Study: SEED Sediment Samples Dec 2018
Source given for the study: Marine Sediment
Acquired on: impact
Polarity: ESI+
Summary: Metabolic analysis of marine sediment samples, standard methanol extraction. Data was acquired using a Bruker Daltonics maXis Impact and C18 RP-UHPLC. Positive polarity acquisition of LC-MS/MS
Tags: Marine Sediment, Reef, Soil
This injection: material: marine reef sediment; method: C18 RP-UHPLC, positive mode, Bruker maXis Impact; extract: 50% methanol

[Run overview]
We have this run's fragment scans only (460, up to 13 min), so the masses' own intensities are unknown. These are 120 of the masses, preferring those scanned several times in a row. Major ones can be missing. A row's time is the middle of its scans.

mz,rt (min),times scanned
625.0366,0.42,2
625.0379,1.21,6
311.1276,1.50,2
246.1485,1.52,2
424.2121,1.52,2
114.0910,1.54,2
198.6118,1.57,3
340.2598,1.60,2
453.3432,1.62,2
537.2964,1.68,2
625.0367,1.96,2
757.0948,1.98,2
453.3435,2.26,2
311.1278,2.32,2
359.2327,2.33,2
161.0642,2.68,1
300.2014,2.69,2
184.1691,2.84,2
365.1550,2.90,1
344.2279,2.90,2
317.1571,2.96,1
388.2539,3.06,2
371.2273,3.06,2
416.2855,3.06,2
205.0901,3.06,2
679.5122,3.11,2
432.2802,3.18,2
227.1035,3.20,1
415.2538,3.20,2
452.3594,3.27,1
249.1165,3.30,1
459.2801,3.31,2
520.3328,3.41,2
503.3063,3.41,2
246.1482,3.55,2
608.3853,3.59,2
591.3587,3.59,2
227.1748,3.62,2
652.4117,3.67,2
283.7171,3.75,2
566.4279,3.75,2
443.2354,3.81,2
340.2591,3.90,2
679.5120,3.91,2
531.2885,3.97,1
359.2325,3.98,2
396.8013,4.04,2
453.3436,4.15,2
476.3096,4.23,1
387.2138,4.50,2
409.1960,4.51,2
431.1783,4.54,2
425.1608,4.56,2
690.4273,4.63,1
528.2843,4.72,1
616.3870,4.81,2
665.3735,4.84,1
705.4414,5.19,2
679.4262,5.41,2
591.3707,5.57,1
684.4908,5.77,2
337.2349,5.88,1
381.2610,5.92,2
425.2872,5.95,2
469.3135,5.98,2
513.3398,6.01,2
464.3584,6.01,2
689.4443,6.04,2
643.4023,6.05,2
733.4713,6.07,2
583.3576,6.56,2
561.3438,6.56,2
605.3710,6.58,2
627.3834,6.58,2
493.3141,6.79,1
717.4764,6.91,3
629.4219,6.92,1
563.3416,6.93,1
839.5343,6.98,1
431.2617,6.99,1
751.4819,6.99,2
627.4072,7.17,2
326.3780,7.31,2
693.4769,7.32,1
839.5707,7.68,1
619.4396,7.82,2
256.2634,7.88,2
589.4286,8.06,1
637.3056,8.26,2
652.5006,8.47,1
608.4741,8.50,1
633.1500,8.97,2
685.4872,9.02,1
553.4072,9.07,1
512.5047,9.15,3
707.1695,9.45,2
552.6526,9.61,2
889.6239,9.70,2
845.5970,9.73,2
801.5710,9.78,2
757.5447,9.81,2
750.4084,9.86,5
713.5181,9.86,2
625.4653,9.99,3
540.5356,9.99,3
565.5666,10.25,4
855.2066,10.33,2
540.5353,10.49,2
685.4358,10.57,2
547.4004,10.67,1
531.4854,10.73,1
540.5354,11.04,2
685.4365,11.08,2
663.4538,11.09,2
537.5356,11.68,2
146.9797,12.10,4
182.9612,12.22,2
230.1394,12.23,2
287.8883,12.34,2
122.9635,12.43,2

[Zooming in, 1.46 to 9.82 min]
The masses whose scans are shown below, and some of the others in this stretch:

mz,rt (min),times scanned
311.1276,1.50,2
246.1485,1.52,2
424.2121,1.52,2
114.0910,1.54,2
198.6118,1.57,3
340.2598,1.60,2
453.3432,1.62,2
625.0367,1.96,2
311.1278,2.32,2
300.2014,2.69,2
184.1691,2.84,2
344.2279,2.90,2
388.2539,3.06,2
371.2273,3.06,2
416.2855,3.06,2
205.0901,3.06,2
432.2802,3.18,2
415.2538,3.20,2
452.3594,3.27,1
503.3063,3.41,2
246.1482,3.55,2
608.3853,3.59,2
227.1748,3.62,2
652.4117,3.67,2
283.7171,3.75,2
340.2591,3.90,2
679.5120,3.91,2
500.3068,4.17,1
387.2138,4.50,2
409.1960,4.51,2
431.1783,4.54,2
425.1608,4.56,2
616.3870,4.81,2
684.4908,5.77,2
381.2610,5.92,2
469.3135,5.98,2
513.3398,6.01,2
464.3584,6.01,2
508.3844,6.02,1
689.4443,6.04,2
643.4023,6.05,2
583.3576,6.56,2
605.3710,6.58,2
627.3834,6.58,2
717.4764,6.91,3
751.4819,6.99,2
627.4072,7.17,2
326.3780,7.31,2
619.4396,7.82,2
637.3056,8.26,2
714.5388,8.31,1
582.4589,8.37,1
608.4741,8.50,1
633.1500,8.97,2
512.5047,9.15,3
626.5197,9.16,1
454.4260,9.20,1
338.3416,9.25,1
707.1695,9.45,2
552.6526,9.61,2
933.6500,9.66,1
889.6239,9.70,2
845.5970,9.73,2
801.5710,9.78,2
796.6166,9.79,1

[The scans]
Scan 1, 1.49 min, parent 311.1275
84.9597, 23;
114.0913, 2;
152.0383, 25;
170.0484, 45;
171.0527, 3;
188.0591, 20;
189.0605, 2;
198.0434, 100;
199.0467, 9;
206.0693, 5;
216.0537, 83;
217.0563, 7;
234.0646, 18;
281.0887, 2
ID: Probably not a sample metabolite as such: calcium adduct ion, CaC13H23N2O4+. (p = 0.59)

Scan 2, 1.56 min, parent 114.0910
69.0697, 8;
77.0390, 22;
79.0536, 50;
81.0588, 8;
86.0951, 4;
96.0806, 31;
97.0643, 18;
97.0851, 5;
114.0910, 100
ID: Likely formula C6H11NO ([M+H]+, ion C6H12NO+). (p = 0.83).
Chance of each structure for C6H11NO [M+H]+:
- Caprolactam, OC1=NCCCCC1: 0.26
- Cyclohexanone oxime, ON=C1CCCCC1: 0.11
- 6-aminocyclohex-2-en-1-ol, NC1CCC=CC1O: 0.04
- not listed: 0.59
Peak formulas, by exact mass:
- 114.0910 C6H12NO+ precursor
- 97.0643 C6H9O+
- 96.0806 C6H10N+
- 79.0536 C6H7+
- 69.0697 C5H9+

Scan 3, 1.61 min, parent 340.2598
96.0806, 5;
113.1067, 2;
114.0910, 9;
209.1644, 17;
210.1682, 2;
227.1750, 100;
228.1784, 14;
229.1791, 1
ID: Best ion formula, uncertain: C18H34N3O3+. (p = 0.66).
Chance of each structure for C18H33N3O3 [M+H]+:
- O=C1CCCCCNC(=O)CCCCCNC(=O)CCCCCN1: 0.45
- not listed: 0.55
Peak formulas, by exact mass:
- 227.1750 C12H23N2O2+
- 209.1644 C12H21N2O+
- 114.0910 C6H12NO+
- 96.0806 C6H10N+

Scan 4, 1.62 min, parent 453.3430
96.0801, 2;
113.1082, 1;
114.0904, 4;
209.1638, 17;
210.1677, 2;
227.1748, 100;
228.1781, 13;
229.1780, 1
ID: Best ion formula, uncertain: C24H45N4O4+. (p = 0.74).
Peak formulas, by exact mass:
- 227.1748 C12H23N2O2+
- 209.1638 C12H21N2O+

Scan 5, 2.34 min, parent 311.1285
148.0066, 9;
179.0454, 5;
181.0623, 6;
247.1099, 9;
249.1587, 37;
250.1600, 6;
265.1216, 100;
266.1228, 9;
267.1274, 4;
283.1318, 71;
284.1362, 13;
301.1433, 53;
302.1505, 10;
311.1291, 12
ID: Best ion formula, uncertain: C19H19O4+. (p = 0.88).
Peak formulas, by exact mass:
- 311.1291 C19H19O4+ precursor
- 283.1318 C18H19O3+
- 265.1216 C18H17O2+

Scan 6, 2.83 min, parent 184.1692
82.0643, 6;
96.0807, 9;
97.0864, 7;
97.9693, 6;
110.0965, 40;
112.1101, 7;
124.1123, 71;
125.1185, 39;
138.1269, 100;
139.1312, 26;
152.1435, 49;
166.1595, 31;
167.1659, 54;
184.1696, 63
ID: Likely formula C11H21NO ([M+H]+, ion C11H22NO+). (p = 0.86).
Peak formulas, by exact mass:
- 184.1696 C11H22NO+ precursor
- 152.1435 C10H18N+
- 138.1269 C9H16N+
- 124.1123 C8H14N+
- 110.0965 C7H12N+
- 96.0807 C6H10N+
- 82.0643 C5H8N+

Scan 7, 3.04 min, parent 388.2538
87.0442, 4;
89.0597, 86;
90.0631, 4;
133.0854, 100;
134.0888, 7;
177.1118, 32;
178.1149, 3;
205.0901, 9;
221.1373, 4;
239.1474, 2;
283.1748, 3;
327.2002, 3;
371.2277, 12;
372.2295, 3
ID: Likely Octaethylene glycol, OCCOCCOCCOCCOCCOCCOCCOCCO (C16H34O9, [M+NH4]+). (p = 0.89). Likely class: Organooxygen compounds.
Chance of each structure for C16H34O9 [M+NH4]+:
- Octaethylene glycol, OCCOCCOCCOCCOCCOCCOCCOCCO: 0.89
- not listed: 0.11
Peak formulas, by exact mass:
- 371.2277 C16H35O9+
- 177.1118 C8H17O4+ from *CCOCCOCCOCCO
- 133.0854 C6H13O3+ from *CCOCCOCCO
- 89.0597 C4H9O2+ from *CCOCCO
- 87.0442 C4H7O2+

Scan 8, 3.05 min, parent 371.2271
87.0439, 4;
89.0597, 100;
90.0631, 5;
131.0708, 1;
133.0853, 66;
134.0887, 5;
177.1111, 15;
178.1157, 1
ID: Comes out with scan 7, and together they fit one molecule, C16H34O9, as [M+NH4]+ there and [M+H]+ here. Best structure, with high confidence: Octaethylene glycol, OCCOCCOCCOCCOCCOCCOCCOCCO (C16H34O9, [M+H]+). (p = 0.92). Likely class: Organooxygen compounds.
Chance of each structure for C16H34O9 [M+H]+:
- Octaethylene glycol, OCCOCCOCCOCCOCCOCCOCCOCCO: 0.92
- not listed: 0.08
Peak formulas, by exact mass:
- 177.1111 C8H17O4+ from *CCOCCOCCOCCO
- 133.0853 C6H13O3+ from *CCOCCOCCO
- 89.0597 C4H9O2+ from *CCOCCO
- 87.0439 C4H7O2+

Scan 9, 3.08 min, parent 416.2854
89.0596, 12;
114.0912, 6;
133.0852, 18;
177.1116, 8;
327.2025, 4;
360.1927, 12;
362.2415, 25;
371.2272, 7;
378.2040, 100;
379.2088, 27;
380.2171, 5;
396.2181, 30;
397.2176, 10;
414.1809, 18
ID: Best ion formula, uncertain: C18H42NO9+. A better scan would help confirm this. Some main peaks are unassigned, so the spectrum may be mixed.

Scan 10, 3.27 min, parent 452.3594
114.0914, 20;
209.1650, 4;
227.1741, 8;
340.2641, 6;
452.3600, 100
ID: Best ion formula, uncertain: C24H46N5O3+. This ion alone may not settle the call. (p = 0.69).
Peak formulas, by exact mass:
- 452.3600 C24H46N5O3+ precursor
- 227.1741 C12H23N2O2+
- 209.1650 C12H21N2O+
- 114.0914 C6H12NO+

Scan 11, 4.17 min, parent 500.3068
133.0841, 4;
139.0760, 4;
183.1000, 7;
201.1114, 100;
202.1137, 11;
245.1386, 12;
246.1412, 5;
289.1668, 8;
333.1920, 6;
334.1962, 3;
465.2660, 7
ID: Likely formula C22H42O11 ([M+NH4]+, ion C22H46NO11+). (p = 0.87).
Peak formulas, by exact mass:
- 245.1386 C12H21O5+
- 201.1114 C10H17O4+

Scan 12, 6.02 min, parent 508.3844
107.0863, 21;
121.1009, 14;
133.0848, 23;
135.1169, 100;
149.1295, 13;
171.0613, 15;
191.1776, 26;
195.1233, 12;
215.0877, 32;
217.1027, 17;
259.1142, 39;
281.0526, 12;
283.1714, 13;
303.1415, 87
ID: Best ion formula, uncertain: C26H54NO8+. This ion alone may not settle the call.

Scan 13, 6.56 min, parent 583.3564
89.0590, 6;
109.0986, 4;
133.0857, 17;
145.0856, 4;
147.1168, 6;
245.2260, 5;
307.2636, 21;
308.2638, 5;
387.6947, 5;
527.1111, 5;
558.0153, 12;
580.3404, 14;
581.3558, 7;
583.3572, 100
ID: Small ions: 147.1168 C11H15+, 145.0856 C7H13O3+, 133.0857 C6H13O3+, 89.0590 C4H9O2+.

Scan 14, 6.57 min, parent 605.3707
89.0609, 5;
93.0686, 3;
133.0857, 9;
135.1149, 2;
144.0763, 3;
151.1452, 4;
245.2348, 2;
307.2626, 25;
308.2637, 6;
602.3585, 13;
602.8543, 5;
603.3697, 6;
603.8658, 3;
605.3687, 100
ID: Small ions: 144.0763 C5H10N3O2+, 133.0857 C6H13O3+.

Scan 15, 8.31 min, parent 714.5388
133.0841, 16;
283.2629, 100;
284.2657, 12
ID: Likely CCCCCCCCCCCCCCCC(=O)OCCOCCOCCOCCOCCOCCOCCOCCOCCOCCO or a close isomer (C36H72O12, [M+NH4]+). (p = 0.74). Likely class: Fatty Acyls.
Peak formulas, by exact mass:
- 283.2629 C18H35O2+

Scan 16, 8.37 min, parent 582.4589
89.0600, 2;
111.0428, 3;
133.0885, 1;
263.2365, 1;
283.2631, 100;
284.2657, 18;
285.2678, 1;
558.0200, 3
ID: Likely CCCCCCCCCCCCCCCC(=O)OCCOCCOCCOCCOCCOCCOCCO or a close isomer (C30H60O9, [M+NH4]+). (p = 0.74). Likely class: Fatty Acyls.
Peak formulas, by exact mass:
- 283.2631 C18H35O2+

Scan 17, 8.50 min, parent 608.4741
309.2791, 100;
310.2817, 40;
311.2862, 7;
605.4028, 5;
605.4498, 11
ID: Likely formula C32H62O9 ([M+NH4]+, ion C32H66NO9+).

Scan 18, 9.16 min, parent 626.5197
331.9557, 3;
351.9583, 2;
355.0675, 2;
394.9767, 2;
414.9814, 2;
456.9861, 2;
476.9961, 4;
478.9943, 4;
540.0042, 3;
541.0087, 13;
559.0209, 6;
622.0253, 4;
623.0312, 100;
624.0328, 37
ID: Best ion formula, uncertain: C33H72NO9+. Some main peaks are unassigned, so the spectrum may be mixed.

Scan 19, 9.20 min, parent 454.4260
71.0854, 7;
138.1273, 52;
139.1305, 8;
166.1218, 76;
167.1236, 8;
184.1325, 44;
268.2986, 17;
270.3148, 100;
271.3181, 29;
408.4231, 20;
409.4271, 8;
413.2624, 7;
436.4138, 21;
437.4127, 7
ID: [M+H]+ of C28H55NO3; a weak lead is 10-(octadecylamino)-10-oxodecanoic acid, CCCCCCCCCCCCCCCCCCNC(=O)CCCCCCCCC(=O)O or something close to it. (p = 0.69). Likely class: Fatty Acyls.
Peak formulas, by exact mass:
- 436.4138 C28H54NO2+
- 270.3148 C18H40N+
- 268.2986 C18H38N+
- 184.1325 C10H18NO2+
- 166.1218 C10H16NO+
- 138.1273 C9H16N+
- 71.0854 C5H11+

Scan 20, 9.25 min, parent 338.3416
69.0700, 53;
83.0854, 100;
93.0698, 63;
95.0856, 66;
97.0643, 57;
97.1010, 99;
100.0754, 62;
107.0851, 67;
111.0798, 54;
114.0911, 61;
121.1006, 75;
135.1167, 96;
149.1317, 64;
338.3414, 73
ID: Likely formula C22H43NO ([M+H]+, ion C22H44NO+). (p = 0.96).
Peak formulas, by exact mass:
- 338.3414 C22H44NO+ precursor
- 149.1317 C11H17+
- 135.1167 C10H15+
- 121.1006 C9H13+
- 114.0911 C6H12NO+
- 111.0798 C7H11O+
- 107.0851 C8H11+
- 100.0754 C5H10NO+
- 97.1010 C7H13+
- 97.0643 C6H9O+
- 95.0856 C7H11+
- 93.0698 C7H9+
- 83.0854 C6H11+
- 69.0700 C5H9+

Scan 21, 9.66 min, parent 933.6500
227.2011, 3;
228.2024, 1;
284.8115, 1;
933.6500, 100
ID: Best ion formula, uncertain: C48H94NaO15+. This ion alone may not settle the call.

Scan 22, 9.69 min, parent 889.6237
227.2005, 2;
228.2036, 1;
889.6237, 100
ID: Best ion formula, uncertain: C46H90NaO14+. A better scan would help confirm this. (p = 0.70).
Chance of each structure for C46H90O14 [M+Na]+:
- CCCCCCCCCCCC(=O)OCCOCCOCCOCCOCCOCCOCCOCCOCCOCCOCCOC(=O)CCCCCCCCCCC: 0.29
- not listed: 0.71
Peak formulas, by exact mass:
- 889.6237 C46H90NaO14+ precursor
- 227.2005 C14H27O2+

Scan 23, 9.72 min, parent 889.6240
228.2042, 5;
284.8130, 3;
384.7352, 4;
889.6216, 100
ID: Best ion formula, uncertain: C46H90NaO14+. A better scan would help confirm this.

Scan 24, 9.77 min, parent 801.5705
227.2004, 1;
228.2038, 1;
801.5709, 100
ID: [M+Na]+ of C42H82O12; a weak lead is CCCCCCCCCCCC(=O)OCCOCCOCCOCCOCCOCCOCCOCCOCCOC(=O)CCCCCCCCCCC or something close to it. (p = 0.68). Likely class: Glycerolipids. This ion alone may not settle the call.
Peak formulas, by exact mass:
- 801.5709 C42H82NaO12+ precursor
- 227.2004 C14H27O2+

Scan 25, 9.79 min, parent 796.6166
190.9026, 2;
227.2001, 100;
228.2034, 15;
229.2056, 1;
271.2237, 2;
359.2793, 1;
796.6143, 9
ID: Elutes with scan 24, and the two masses fit one molecule, C42H82O12, as [M+Na]+ there and [M+NH4]+ here. Likely CCCCCCCCCCCC(=O)OCCOCCOCCOCCOCCOCCOCCOCCOCCOC(=O)CCCCCCCCCCC or a close isomer (C42H82O12, [M+NH4]+). (p = 0.73). Likely class: Glycerolipids.
Peak formulas, by exact mass:
- 796.6143 C42H86NO12+ precursor
- 227.2001 C14H27O2+

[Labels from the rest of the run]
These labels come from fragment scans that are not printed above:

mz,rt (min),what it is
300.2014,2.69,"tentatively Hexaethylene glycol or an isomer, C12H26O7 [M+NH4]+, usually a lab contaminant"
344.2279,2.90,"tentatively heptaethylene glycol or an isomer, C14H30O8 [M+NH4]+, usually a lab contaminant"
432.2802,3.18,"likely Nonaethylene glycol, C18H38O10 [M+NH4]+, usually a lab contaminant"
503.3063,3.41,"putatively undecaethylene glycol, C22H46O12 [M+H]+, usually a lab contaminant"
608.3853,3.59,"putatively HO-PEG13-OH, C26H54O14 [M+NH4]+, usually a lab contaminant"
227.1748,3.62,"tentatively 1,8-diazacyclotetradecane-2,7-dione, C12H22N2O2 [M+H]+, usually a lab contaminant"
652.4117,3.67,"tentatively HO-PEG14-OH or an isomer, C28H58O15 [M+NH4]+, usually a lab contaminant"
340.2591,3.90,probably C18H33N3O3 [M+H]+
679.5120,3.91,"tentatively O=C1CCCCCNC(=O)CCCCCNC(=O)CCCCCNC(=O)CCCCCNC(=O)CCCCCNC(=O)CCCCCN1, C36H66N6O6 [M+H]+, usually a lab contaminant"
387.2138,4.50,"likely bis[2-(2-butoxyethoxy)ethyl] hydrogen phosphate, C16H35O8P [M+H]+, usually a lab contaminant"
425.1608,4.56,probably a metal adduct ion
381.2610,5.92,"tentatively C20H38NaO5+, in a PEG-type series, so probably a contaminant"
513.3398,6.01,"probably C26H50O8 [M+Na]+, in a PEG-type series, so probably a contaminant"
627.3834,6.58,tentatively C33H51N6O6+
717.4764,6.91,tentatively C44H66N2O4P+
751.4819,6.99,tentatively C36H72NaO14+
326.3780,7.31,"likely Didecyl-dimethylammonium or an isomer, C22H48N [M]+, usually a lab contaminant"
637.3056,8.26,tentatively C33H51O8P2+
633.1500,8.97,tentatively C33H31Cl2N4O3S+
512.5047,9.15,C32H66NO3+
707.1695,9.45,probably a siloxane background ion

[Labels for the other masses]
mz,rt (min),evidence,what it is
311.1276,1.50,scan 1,probably a calcium adduct ion
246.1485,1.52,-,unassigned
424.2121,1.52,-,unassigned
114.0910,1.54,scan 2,probably C6H11NO [M+H]+
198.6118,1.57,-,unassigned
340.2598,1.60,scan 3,tentatively C18H34N3O3+
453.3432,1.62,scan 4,tentatively C24H45N4O4+
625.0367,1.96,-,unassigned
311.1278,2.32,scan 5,tentatively C19H19O4+
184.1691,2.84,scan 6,probably C11H21NO [M+H]+
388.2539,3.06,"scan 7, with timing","probably [M+NH4]+ of the molecule that gives 371.2273 (Octaethylene glycol), usually a lab contaminant"
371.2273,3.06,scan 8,"Octaethylene glycol, C16H34O9 [M+H]+, usually a lab contaminant"
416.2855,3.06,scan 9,tentatively C18H42NO9+ (the spectrum may be mixed)
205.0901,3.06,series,"probably a PEG-type polymer or detergent, one of a series 44.026 Da apart in neutral mass"
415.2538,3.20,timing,"probably [M+H]+ of the molecule that gives 432.2802 (likely Nonaethylene glycol), usually a lab contaminant"
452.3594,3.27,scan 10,tentatively C24H46N5O3+
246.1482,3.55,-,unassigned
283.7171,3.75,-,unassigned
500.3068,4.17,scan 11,probably C22H42O11 [M+NH4]+
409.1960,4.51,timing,"probably [M+Na]+ of the molecule that gives 387.2138 (C16H35O8P), usually a lab contaminant"
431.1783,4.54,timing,"probably [M+2Na-H]+ of the molecule that gives 387.2138 (C16H35O8P), usually a lab contaminant"
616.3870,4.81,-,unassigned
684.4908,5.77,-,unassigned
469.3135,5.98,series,"probably a PEG-type polymer or detergent, one of a series 44.026 Da apart in neutral mass"
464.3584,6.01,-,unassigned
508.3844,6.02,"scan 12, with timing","probably [M+NH4]+ of the molecule that gives 513.3398 (C26H50O8), in a PEG-type series, so probably a contaminant"
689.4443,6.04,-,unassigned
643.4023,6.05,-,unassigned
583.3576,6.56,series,"probably a PEG-type polymer or detergent, one of a series 44.026 Da apart in neutral mass"
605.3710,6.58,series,"probably a PEG-type polymer or detergent, one of a series 44.026 Da apart in neutral mass"
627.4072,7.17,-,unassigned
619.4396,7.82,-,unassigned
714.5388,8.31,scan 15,"likely CCCCCCCCCCCCCCCC(=O)OCCOCCOCCOCCOCCOCCOCCOCCOCCOCCO or an isomer, C36H72O12 [M+NH4]+, usually a lab contaminant"
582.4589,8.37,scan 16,"likely CCCCCCCCCCCCCCCC(=O)OCCOCCOCCOCCOCCOCCOCCO or an isomer, C30H60O9 [M+NH4]+, usually a lab contaminant"
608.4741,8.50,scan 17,probably C32H62O9 [M+NH4]+
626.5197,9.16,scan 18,tentatively C33H72NO9+ (the spectrum may be mixed)
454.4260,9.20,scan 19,"tentatively 10-(octadecylamino)-10-oxodecanoic acid or an isomer, C28H55NO3 [M+H]+, usually a lab contaminant"
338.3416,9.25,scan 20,probably C22H43NO [M+H]+
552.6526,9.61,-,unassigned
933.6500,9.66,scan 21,"tentatively C48H94NaO15+, in a PEG-type series, so probably a contaminant"
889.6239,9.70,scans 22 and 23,"tentatively C46H90NaO14+, in a PEG-type series, so probably a contaminant"
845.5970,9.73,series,"probably a PEG-type polymer or detergent, one of a series 44.026 Da apart in neutral mass"
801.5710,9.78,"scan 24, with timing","probably [M+Na]+ of the molecule that gives 796.6166 (C42H82O12), usually a lab contaminant"
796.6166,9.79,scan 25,"likely CCCCCCCCCCCC(=O)OCCOCCOCCOCCOCCOCCOCCOCCOCCOC(=O)CCCCCCCCCCC or an isomer, C42H82O12 [M+NH4]+, usually a lab contaminant"

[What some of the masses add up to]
- At 3.06 min, 2 masses probably come from one molecule, Octaethylene glycol (C16H34O9), usually a lab contaminant: 371.2273 [M+H]+ and 388.2539 [M+NH4]+.
- At 3.18 min, 2 masses probably come from one molecule, likely Nonaethylene glycol (C18H38O10), usually a lab contaminant: 432.2802 [M+NH4]+ and 415.2538 [M+H]+.
- At 4.50 min, 3 masses probably come from one molecule, likely bis[2-(2-butoxyethoxy)ethyl] hydrogen phosphate (C16H35O8P), usually a lab contaminant: 387.2138 [M+H]+, 409.1960 [M+Na]+ and 431.1783 [M+2Na-H]+.
- At 6.01 min, 2 masses probably come from one molecule, C26H50O8, in a PEG-type series, so probably a contaminant: 513.3398 [M+Na]+ and 508.3844 [M+NH4]+.
- At 9.79 min, 2 masses probably come from one molecule, likely CCCCCCCCCCCC(=O)OCCOCCOCCOCCOCCOCCOCCOCCOCCOC(=O)CCCCCCCCCCC or an isomer (C42H82O12), usually a lab contaminant: 796.6166 [M+NH4]+ and 801.5710 [M+Na]+.